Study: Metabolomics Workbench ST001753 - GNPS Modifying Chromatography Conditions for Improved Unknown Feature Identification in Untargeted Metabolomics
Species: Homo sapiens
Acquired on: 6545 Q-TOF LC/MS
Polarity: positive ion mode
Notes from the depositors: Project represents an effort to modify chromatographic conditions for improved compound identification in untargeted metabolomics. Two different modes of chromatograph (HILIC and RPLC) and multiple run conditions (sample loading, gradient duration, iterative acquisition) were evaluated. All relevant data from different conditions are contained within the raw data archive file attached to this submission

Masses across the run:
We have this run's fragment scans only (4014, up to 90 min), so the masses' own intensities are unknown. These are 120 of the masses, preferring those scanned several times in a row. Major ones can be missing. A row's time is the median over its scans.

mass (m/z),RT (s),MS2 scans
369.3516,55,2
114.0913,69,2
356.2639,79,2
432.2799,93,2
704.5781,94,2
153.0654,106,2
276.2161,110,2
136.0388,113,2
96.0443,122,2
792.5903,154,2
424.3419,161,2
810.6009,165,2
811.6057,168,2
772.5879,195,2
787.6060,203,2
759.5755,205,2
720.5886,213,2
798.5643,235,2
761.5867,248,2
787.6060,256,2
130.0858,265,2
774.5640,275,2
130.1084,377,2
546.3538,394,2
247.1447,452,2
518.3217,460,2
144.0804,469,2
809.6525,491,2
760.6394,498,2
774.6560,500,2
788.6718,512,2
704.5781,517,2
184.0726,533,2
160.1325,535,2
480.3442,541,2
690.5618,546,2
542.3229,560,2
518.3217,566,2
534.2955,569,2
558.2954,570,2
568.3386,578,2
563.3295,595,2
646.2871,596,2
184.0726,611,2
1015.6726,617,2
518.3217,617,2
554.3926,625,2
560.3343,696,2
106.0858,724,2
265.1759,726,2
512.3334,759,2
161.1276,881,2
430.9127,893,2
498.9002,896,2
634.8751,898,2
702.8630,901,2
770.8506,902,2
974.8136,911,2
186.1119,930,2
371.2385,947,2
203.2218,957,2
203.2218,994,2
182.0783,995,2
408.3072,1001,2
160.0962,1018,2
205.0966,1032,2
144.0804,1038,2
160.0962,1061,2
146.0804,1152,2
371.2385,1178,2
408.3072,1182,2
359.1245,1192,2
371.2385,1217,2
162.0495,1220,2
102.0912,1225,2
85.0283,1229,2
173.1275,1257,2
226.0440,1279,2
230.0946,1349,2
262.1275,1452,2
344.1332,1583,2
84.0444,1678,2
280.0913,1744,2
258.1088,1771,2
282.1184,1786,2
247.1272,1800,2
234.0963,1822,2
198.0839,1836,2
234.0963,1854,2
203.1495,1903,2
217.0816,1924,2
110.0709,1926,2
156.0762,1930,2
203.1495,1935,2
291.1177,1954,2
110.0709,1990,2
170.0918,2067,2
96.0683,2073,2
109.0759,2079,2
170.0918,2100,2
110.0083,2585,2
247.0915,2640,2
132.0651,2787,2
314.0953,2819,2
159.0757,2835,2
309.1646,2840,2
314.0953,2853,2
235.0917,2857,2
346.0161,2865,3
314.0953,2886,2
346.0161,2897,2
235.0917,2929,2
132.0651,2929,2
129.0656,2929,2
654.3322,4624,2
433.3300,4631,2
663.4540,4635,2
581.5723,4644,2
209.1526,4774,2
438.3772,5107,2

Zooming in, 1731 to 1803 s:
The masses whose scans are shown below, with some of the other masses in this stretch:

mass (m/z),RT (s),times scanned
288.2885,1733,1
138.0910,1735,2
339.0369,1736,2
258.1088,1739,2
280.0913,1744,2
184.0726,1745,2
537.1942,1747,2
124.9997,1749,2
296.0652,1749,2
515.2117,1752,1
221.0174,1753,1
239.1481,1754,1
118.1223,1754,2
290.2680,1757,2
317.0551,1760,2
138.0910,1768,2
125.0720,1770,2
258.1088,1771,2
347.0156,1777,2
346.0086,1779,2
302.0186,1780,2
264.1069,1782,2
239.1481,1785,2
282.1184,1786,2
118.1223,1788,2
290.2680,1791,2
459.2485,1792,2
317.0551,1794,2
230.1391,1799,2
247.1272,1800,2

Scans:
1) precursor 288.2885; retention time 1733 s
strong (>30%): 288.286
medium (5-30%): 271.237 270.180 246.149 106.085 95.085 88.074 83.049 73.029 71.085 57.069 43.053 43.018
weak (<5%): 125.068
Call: By mass alone: 106.085 C4H12NO2+, 71.085 C5H11+, 57.069 C4H9+, 43.018 C2H3O+.

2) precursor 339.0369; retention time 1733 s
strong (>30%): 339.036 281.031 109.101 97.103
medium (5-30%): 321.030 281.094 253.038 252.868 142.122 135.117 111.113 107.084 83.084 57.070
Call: By mass alone: 135.117 C10H15+, 109.101 C8H13+, 57.070 C4H9+.

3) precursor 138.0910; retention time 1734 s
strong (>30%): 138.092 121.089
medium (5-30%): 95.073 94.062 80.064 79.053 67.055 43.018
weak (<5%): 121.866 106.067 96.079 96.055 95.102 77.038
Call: Best ion formula, uncertain: C8H12NO+. This spectrum alone may not be enough to confirm it. (p = 0.83).
Possible structures (probability): 2,4,6-Trimethylpyridine 1-oxide, Cc1cc(C)[n+]([O-])c(C)c1 as [M+H]+ 12% | 1-hydroxy-3,4,5-trimethylpyridin-1-ium, Cc1c[n+](O)cc(C)c1C as [M]+ 6% | 1-hydroxy-2,3,4-trimethylpyridin-1-ium, Cc1cc[n+](O)c(C)c1C as [M]+ 6% | 1-hydroxy-2,3,6-trimethylpyridin-1-ium, Cc1ccc(C)[n+](O)c1C as [M]+ 6% | 2,4,5-trimethyl-1-oxidopyridin-1-ium, Cc1cc(C)[n+]([O-])cc1C as [M+H]+ 3% | other 67%
Fragment ions: 43.018 = C2H3O+ | 77.038 = C6H5+ | 79.053 = C6H7+ | 121.089 = C8H11N+• | 138.092 = precursor

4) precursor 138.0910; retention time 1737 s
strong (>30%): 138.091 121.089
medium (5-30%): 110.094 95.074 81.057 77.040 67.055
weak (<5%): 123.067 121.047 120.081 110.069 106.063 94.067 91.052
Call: Likely formula C8H11NO ([M+H]+, ion C8H12NO+). (p = 0.71).
Possible structures (probability): 2,4,6-Trimethylpyridine 1-oxide, Cc1cc(C)[n+]([O-])c(C)c1 as [M+H]+ 25% | 1-hydroxy-2,4,5-trimethylpyridin-1-ium, Cc1cc(C)[n+](O)cc1C as [M]+ 13% | 1-hydroxy-2,3,6-trimethylpyridin-1-ium, Cc1ccc(C)[n+](O)c1C as [M]+ 9% | 1-hydroxy-2,3,4-trimethylpyridin-1-ium, Cc1cc[n+](O)c(C)c1C as [M]+ 7% | 2,3,5-trimethyl-1-oxidopyridin-1-ium, Cc1cc(C)c(C)[n+]([O-])c1 as [M+H]+ 4% | other 42%
Fragment ions: 120.081 = C8H10N+ | 121.089 = C8H11N+• | 138.091 = precursor

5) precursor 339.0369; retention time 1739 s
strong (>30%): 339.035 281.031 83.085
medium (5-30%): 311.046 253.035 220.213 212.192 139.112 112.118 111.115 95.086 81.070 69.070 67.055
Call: By mass alone: 95.086 C7H11+, 83.085 C6H11+, 81.070 C6H9+, 69.070 C5H9+.

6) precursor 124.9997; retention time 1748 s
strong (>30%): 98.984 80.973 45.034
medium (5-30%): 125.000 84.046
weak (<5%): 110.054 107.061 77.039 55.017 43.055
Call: Likely formula C2H5O4P ([M+H]+, ion C2H6O4P+). (p = 0.74).
Possible structures (probability): O=P1(O)OCCO1 as [M+H]+ 39% | 2-Hydroxyethyl phosphate, O=P(O)(O)OCCO as [M+H-H2O]+ 8% | other 53%
Fragment ions: 45.034 = C2H5O+ | 80.973 = H2O3P+ | 98.984 = H4O4P+ | 125.000 = precursor

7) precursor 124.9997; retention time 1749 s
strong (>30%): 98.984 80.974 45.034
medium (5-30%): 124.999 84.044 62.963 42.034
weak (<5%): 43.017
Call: Likely formula C2H5O4P ([M+H]+, ion C2H6O4P+). (p = 0.74).
Possible structures (probability): O=P1(O)OCCO1 as [M+H]+ 39% | 2-Hydroxyethyl phosphate, O=P(O)(O)OCCO as [M+H-H2O]+ 8% | other 53%
Fragment ions: 45.034 = C2H5O+ | 80.974 = H2O3P+ | 98.984 = H4O4P+ | 124.999 = precursor

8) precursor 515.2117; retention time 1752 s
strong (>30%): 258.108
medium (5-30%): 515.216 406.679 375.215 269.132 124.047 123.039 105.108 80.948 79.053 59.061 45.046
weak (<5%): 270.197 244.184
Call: Possibly a dimer of the ion at 258.108. By mass alone: 79.053 C6H7+, 59.061 C2H7N2+.

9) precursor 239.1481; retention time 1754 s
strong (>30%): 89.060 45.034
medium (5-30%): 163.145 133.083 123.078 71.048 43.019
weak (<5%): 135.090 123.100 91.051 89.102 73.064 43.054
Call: [M+H]+ of C10H22O6; best candidate, uncertain: pentaethylene glycol, OCCOCCOCCOCCOCCO. (p = 0.65). Class: Organooxygen compounds.
Possible structures for C10H22O6 [M+H]+ (probability): pentaethylene glycol, OCCOCCOCCOCCOCCO 65% | other 35%
Fragment ions: 45.034 = C2H5O+ | 71.048 = C4H7O+ | 73.064 = C4H9O+ | 89.060 = C4H9O2+

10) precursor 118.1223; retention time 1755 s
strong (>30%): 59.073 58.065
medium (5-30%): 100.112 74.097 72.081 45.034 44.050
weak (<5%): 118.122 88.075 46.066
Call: Likely N,N-Diethylethanolamine, CCN(CC)CCO (C6H15NO, [M+H]+). (p = 0.80). Class: Organonitrogen compounds.
Possible structures for C6H15NO [M+H]+ (probability): N,N-Diethylethanolamine, CCN(CC)CCO 80% | other 20%
Fragment ions: 44.050 = C2H6N+ | 45.034 = C2H5O+ | 58.065 = C3H8N+ | 72.081 = C4H10N+ | 74.097 = C4H12N+ | 100.112 = C6H14N+ | 118.122 = precursor

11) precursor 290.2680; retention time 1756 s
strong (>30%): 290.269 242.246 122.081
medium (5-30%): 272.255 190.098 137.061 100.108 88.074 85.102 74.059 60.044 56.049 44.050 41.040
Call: Best ion formula, uncertain: C16H36NO3+. (p = 0.82).
Fragment ions: 44.050 = C2H6N+ | 56.049 = C3H6N+ | 60.044 = C2H6NO+ | 85.102 = C6H13+ | 122.081 = C4H12NO3+ | 242.246 = C15H32NO+ | 290.269 = precursor

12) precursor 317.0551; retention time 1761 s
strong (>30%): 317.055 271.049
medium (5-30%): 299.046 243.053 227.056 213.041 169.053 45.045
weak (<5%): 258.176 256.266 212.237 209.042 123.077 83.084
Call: Tentative formulas, best first: C13H14N2NaO4S+ 0.09. Precursor loses H2O to 299.046, CH2O2 to 271.049.

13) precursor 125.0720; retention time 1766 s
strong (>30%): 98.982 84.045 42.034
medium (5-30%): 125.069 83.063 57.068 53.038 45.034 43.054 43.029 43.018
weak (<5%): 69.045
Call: By mass alone: 84.045 C4H6NO+, 53.038 C4H5+, 45.034 C2H5O+, 43.054 C3H7+, 43.018 C2H3O+, 42.034 C2H4N+.

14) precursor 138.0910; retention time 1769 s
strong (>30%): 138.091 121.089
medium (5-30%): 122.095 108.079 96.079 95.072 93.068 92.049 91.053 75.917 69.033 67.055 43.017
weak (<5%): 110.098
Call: Likely formula C8H11NO ([M+H]+, ion C8H12NO+). (p = 0.71).
Possible structures (probability): 2,4,6-Trimethylpyridine 1-oxide, Cc1cc(C)[n+]([O-])c(C)c1 as [M+H]+ 25% | 1-hydroxy-2,4,5-trimethylpyridin-1-ium, Cc1cc(C)[n+](O)cc1C as [M]+ 13% | 1-hydroxy-2,3,6-trimethylpyridin-1-ium, Cc1ccc(C)[n+](O)c1C as [M]+ 9% | 1-hydroxy-2,3,4-trimethylpyridin-1-ium, Cc1cc[n+](O)c(C)c1C as [M]+ 7% | 2,3,5-trimethyl-1-oxidopyridin-1-ium, Cc1cc(C)c(C)[n+]([O-])c1 as [M+H]+ 4% | other 42%
Fragment ions: 43.017 = C2H3O+ | 67.055 = C5H7+ | 69.033 = C4H5O+ | 91.053 = C7H7+ | 92.049 = C6H6N+ | 121.089 = C8H11N+• | 138.091 = precursor

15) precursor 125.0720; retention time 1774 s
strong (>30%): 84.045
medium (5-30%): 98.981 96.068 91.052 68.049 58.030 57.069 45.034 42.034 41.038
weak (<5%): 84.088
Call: By mass alone: 84.045 C4H6NO+, 68.049 C4H6N+, 58.030 C2H4NO+, 57.069 C4H9+, 45.034 C2H5O+, 42.034 C2H4N+, 41.038 C3H5+.

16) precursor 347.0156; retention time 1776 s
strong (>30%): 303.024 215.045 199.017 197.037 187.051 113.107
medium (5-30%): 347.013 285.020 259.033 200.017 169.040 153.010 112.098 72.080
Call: By mass alone: 113.107 C6H13N2+, 72.080 C4H10N+.

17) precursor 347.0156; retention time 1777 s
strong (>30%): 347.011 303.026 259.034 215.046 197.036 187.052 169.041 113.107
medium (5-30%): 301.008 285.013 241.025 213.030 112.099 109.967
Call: Precursor loses CO2 to 303.026. By mass alone: 113.107 C6H13N2+.

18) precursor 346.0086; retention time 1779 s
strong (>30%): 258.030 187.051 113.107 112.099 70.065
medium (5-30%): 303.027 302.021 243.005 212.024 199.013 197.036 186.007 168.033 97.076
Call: By mass alone: 113.107 C6H13N2+, 97.076 C5H9N2+, 70.065 C4H8N+.

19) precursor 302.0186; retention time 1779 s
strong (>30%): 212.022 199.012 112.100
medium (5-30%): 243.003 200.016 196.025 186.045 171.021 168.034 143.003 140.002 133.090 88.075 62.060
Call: By mass alone: 88.075 C4H10NO+, 62.060 C2H8NO+.

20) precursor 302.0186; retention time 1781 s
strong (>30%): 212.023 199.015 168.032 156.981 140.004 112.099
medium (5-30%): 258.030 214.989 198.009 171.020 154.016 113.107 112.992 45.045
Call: Precursor loses CO2 to 258.030.

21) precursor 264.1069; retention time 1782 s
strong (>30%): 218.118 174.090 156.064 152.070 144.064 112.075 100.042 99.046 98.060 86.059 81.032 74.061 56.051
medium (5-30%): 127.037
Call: Tentative formulas, best first: C10H18NO7+ 0.80. Top candidate: [M+H]+ of C10H17NO7. If C10H18NO7+: peaks explained: 152.070 C8H10NO2+, 144.064 C6H10NO3+, 112.075 C6H10NO+, 98.060 C5H8NO+, 86.059 C4H8NO+.

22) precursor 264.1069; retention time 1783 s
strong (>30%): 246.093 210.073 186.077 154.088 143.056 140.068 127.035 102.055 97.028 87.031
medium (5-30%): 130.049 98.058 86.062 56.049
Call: Best ion formula, uncertain: C10H18NO7+.

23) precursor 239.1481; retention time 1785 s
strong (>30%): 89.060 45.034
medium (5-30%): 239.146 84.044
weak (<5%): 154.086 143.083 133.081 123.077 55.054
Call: [M+H]+ of C10H22O6; best candidate, uncertain: pentaethylene glycol, OCCOCCOCCOCCOCCO. (p = 0.65). Class: Organooxygen compounds.
Possible structures for C10H22O6 [M+H]+ (probability): pentaethylene glycol, OCCOCCOCCOCCOCCO 65% | other 35%
Fragment ions: 45.034 = C2H5O+ | 89.060 = C4H9O2+ | 239.146 = precursor

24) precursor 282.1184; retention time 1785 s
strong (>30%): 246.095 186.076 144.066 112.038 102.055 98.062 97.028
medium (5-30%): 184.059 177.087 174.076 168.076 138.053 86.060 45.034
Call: Precursor loses C6H12O6 to 102.055. By mass alone: 144.066 C6H10NO3+, 112.038 C5H6NO2+, 102.055 C4H8NO2+, 86.060 C4H8NO+, 45.034 C2H5O+.

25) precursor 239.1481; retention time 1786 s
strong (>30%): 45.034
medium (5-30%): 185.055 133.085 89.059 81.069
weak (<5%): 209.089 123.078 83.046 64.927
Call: [M+H]+ of C10H22O6; best candidate, uncertain: pentaethylene glycol, OCCOCCOCCOCCOCCO. (p = 0.65).
Possible structures for C10H22O6 [M+H]+ (probability): pentaethylene glycol, OCCOCCOCCOCCOCCO 65% | other 35%
Fragment ions: 45.034 = C2H5O+ | 81.069 = C6H9+ | 89.059 = C4H9O2+ | 133.085 = C6H13O3+

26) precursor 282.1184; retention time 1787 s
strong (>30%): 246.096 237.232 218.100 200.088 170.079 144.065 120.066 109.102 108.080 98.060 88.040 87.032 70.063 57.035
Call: Precursor loses C6H10O5 to 120.066. By mass alone: 144.065 C6H10NO3+, 120.066 C4H10NO3+, 108.080 C7H10N+, 98.060 C5H8NO+, 88.040 C3H6NO2+.

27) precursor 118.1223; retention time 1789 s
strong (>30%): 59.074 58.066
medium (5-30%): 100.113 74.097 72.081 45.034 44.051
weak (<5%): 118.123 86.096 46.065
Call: Likely N,N-Diethylethanolamine, CCN(CC)CCO (C6H15NO, [M+H]+). (p = 0.80). Class: Organonitrogen compounds.
Possible structures for C6H15NO [M+H]+ (probability): N,N-Diethylethanolamine, CCN(CC)CCO 80% | other 20%
Fragment ions: 45.034 = C2H5O+ | 58.066 = C3H8N+ | 72.081 = C4H10N+ | 74.097 = C4H12N+ | 100.113 = C6H14N+ | 118.123 = precursor

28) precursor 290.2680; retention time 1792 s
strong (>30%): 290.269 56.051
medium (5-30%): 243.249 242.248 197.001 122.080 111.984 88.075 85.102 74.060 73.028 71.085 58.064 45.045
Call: Best ion formula, uncertain: C16H36NO3+. This spectrum alone may not be enough to confirm it.

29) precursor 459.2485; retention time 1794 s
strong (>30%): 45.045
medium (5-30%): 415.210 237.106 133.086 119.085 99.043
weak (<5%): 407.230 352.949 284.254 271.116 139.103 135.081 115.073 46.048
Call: By mass alone: 133.086 C6H13O3+, 119.085 C9H11+.

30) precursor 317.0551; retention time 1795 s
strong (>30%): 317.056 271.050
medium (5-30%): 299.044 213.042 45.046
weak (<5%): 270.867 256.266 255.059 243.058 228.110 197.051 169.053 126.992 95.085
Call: Tentative formulas, best first: C12H15Cl2N4O2+ 0.14. Precursor loses H2O to 299.044, CH2O2 to 271.050. By mass alone: 95.085 C7H11+.

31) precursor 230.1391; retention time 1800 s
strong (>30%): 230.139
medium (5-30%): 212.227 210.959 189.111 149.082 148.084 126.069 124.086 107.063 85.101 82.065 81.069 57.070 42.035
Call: Best ion formula, uncertain: C12H16N5+. This spectrum alone may not be enough to confirm it. (p = 0.79).
Fragment ions: 57.070 = C4H9+ | 81.069 = C6H9+ | 82.065 = C5H8N+ | 85.101 = C6H13+ | 124.086 = C6H10N3+ | 149.082 = C7H9N4+ | 230.139 = precursor

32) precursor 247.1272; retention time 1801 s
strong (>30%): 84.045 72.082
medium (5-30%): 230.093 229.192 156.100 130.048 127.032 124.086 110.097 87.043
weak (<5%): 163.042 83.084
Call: Likely formula C10H18N2O5 ([M+H]+, ion C10H19N2O5+). (p = 0.92). Class: Carboxylic acids and derivatives. A better scan would help confirm this.
Possible structures for C10H18N2O5 [M+H]+ (probability): gamma-glutamylvaline, CC(C)C(NC(=O)CCC(N)C(=O)O)C(=O)O 41% | 2-amino-5-[[(1S)-1-carboxybutyl]amino]-5-oxopentanoic acid, CCCC(NC(=O)CCC(N)C(=O)O)C(=O)O 7% | H-glu-val-oh, CC(C)C(NC(=O)C(N)CCC(=O)O)C(=O)O 4% | other 48%
Fragment ions: 72.082 = C4H10N+ | 84.045 = C4H6NO+ | 110.097 = C7H12N+

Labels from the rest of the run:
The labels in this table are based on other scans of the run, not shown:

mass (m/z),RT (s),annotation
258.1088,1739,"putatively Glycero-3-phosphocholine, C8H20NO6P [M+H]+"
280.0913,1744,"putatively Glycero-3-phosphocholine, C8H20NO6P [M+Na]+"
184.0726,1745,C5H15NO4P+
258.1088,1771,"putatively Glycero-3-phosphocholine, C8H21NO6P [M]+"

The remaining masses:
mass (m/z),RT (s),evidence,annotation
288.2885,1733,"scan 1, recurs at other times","unlabelled (perhaps background, or a peak's tail)"
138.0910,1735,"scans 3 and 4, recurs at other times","probably C8H11NO [M+H]+ (perhaps background, or a peak's tail)"
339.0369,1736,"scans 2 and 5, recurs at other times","unlabelled (perhaps background, or a peak's tail)"
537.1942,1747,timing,probably [2M+Na]+ of the molecule that gives 280.0913 (putatively Glycero-3-phosphocholine)
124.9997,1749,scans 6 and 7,probably C2H5O4P [M+H]+
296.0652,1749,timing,probably [M+K]+ of the molecule that gives 280.0913 (putatively Glycero-3-phosphocholine)
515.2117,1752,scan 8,unlabelled
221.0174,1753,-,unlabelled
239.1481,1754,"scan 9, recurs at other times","tentatively pentaethylene glycol, C10H22O6 [M+H]+, usually a lab contaminant (perhaps background, or a peak's tail)"
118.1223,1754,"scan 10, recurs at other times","likely N,N-Diethylethanolamine, C6H15NO [M+H]+, usually a lab contaminant (perhaps background, or a peak's tail)"
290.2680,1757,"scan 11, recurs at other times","tentatively C16H36NO3+ (perhaps background, or a peak's tail)"
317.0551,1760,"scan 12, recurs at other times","unlabelled (perhaps background, or a peak's tail)"
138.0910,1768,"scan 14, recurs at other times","probably C8H11NO [M+H]+ (perhaps background, or a peak's tail)"
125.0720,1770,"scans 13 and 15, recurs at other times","unlabelled (perhaps background, or a peak's tail)"
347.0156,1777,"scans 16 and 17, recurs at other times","unlabelled (perhaps background, or a peak's tail)"
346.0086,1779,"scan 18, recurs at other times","unlabelled (perhaps background, or a peak's tail)"
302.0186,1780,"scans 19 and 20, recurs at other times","unlabelled (perhaps background, or a peak's tail)"
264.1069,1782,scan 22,tentatively C10H18NO7+
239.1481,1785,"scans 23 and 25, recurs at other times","tentatively pentaethylene glycol, C10H22O6 [M+H]+, usually a lab contaminant (perhaps background, or a peak's tail)"
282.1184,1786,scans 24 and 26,unlabelled
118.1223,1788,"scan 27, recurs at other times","likely N,N-Diethylethanolamine, C6H15NO [M+H]+, usually a lab contaminant (perhaps background, or a peak's tail)"
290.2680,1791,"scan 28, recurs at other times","tentatively C16H36NO3+ (perhaps background, or a peak's tail)"
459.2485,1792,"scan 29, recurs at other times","unlabelled (perhaps background, or a peak's tail)"
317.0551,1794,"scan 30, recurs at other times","unlabelled (perhaps background, or a peak's tail)"
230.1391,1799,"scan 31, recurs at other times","tentatively C12H16N5+ (perhaps background, or a peak's tail)"
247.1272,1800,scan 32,probably C10H18N2O5 [M+H]+

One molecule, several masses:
- At 1744 s, 3 masses probably come from one molecule, putatively Glycero-3-phosphocholine (C8H20NO6P): 280.0913 [M+Na]+, 296.0652 [M+K]+ and 537.1942 [2M+Na]+.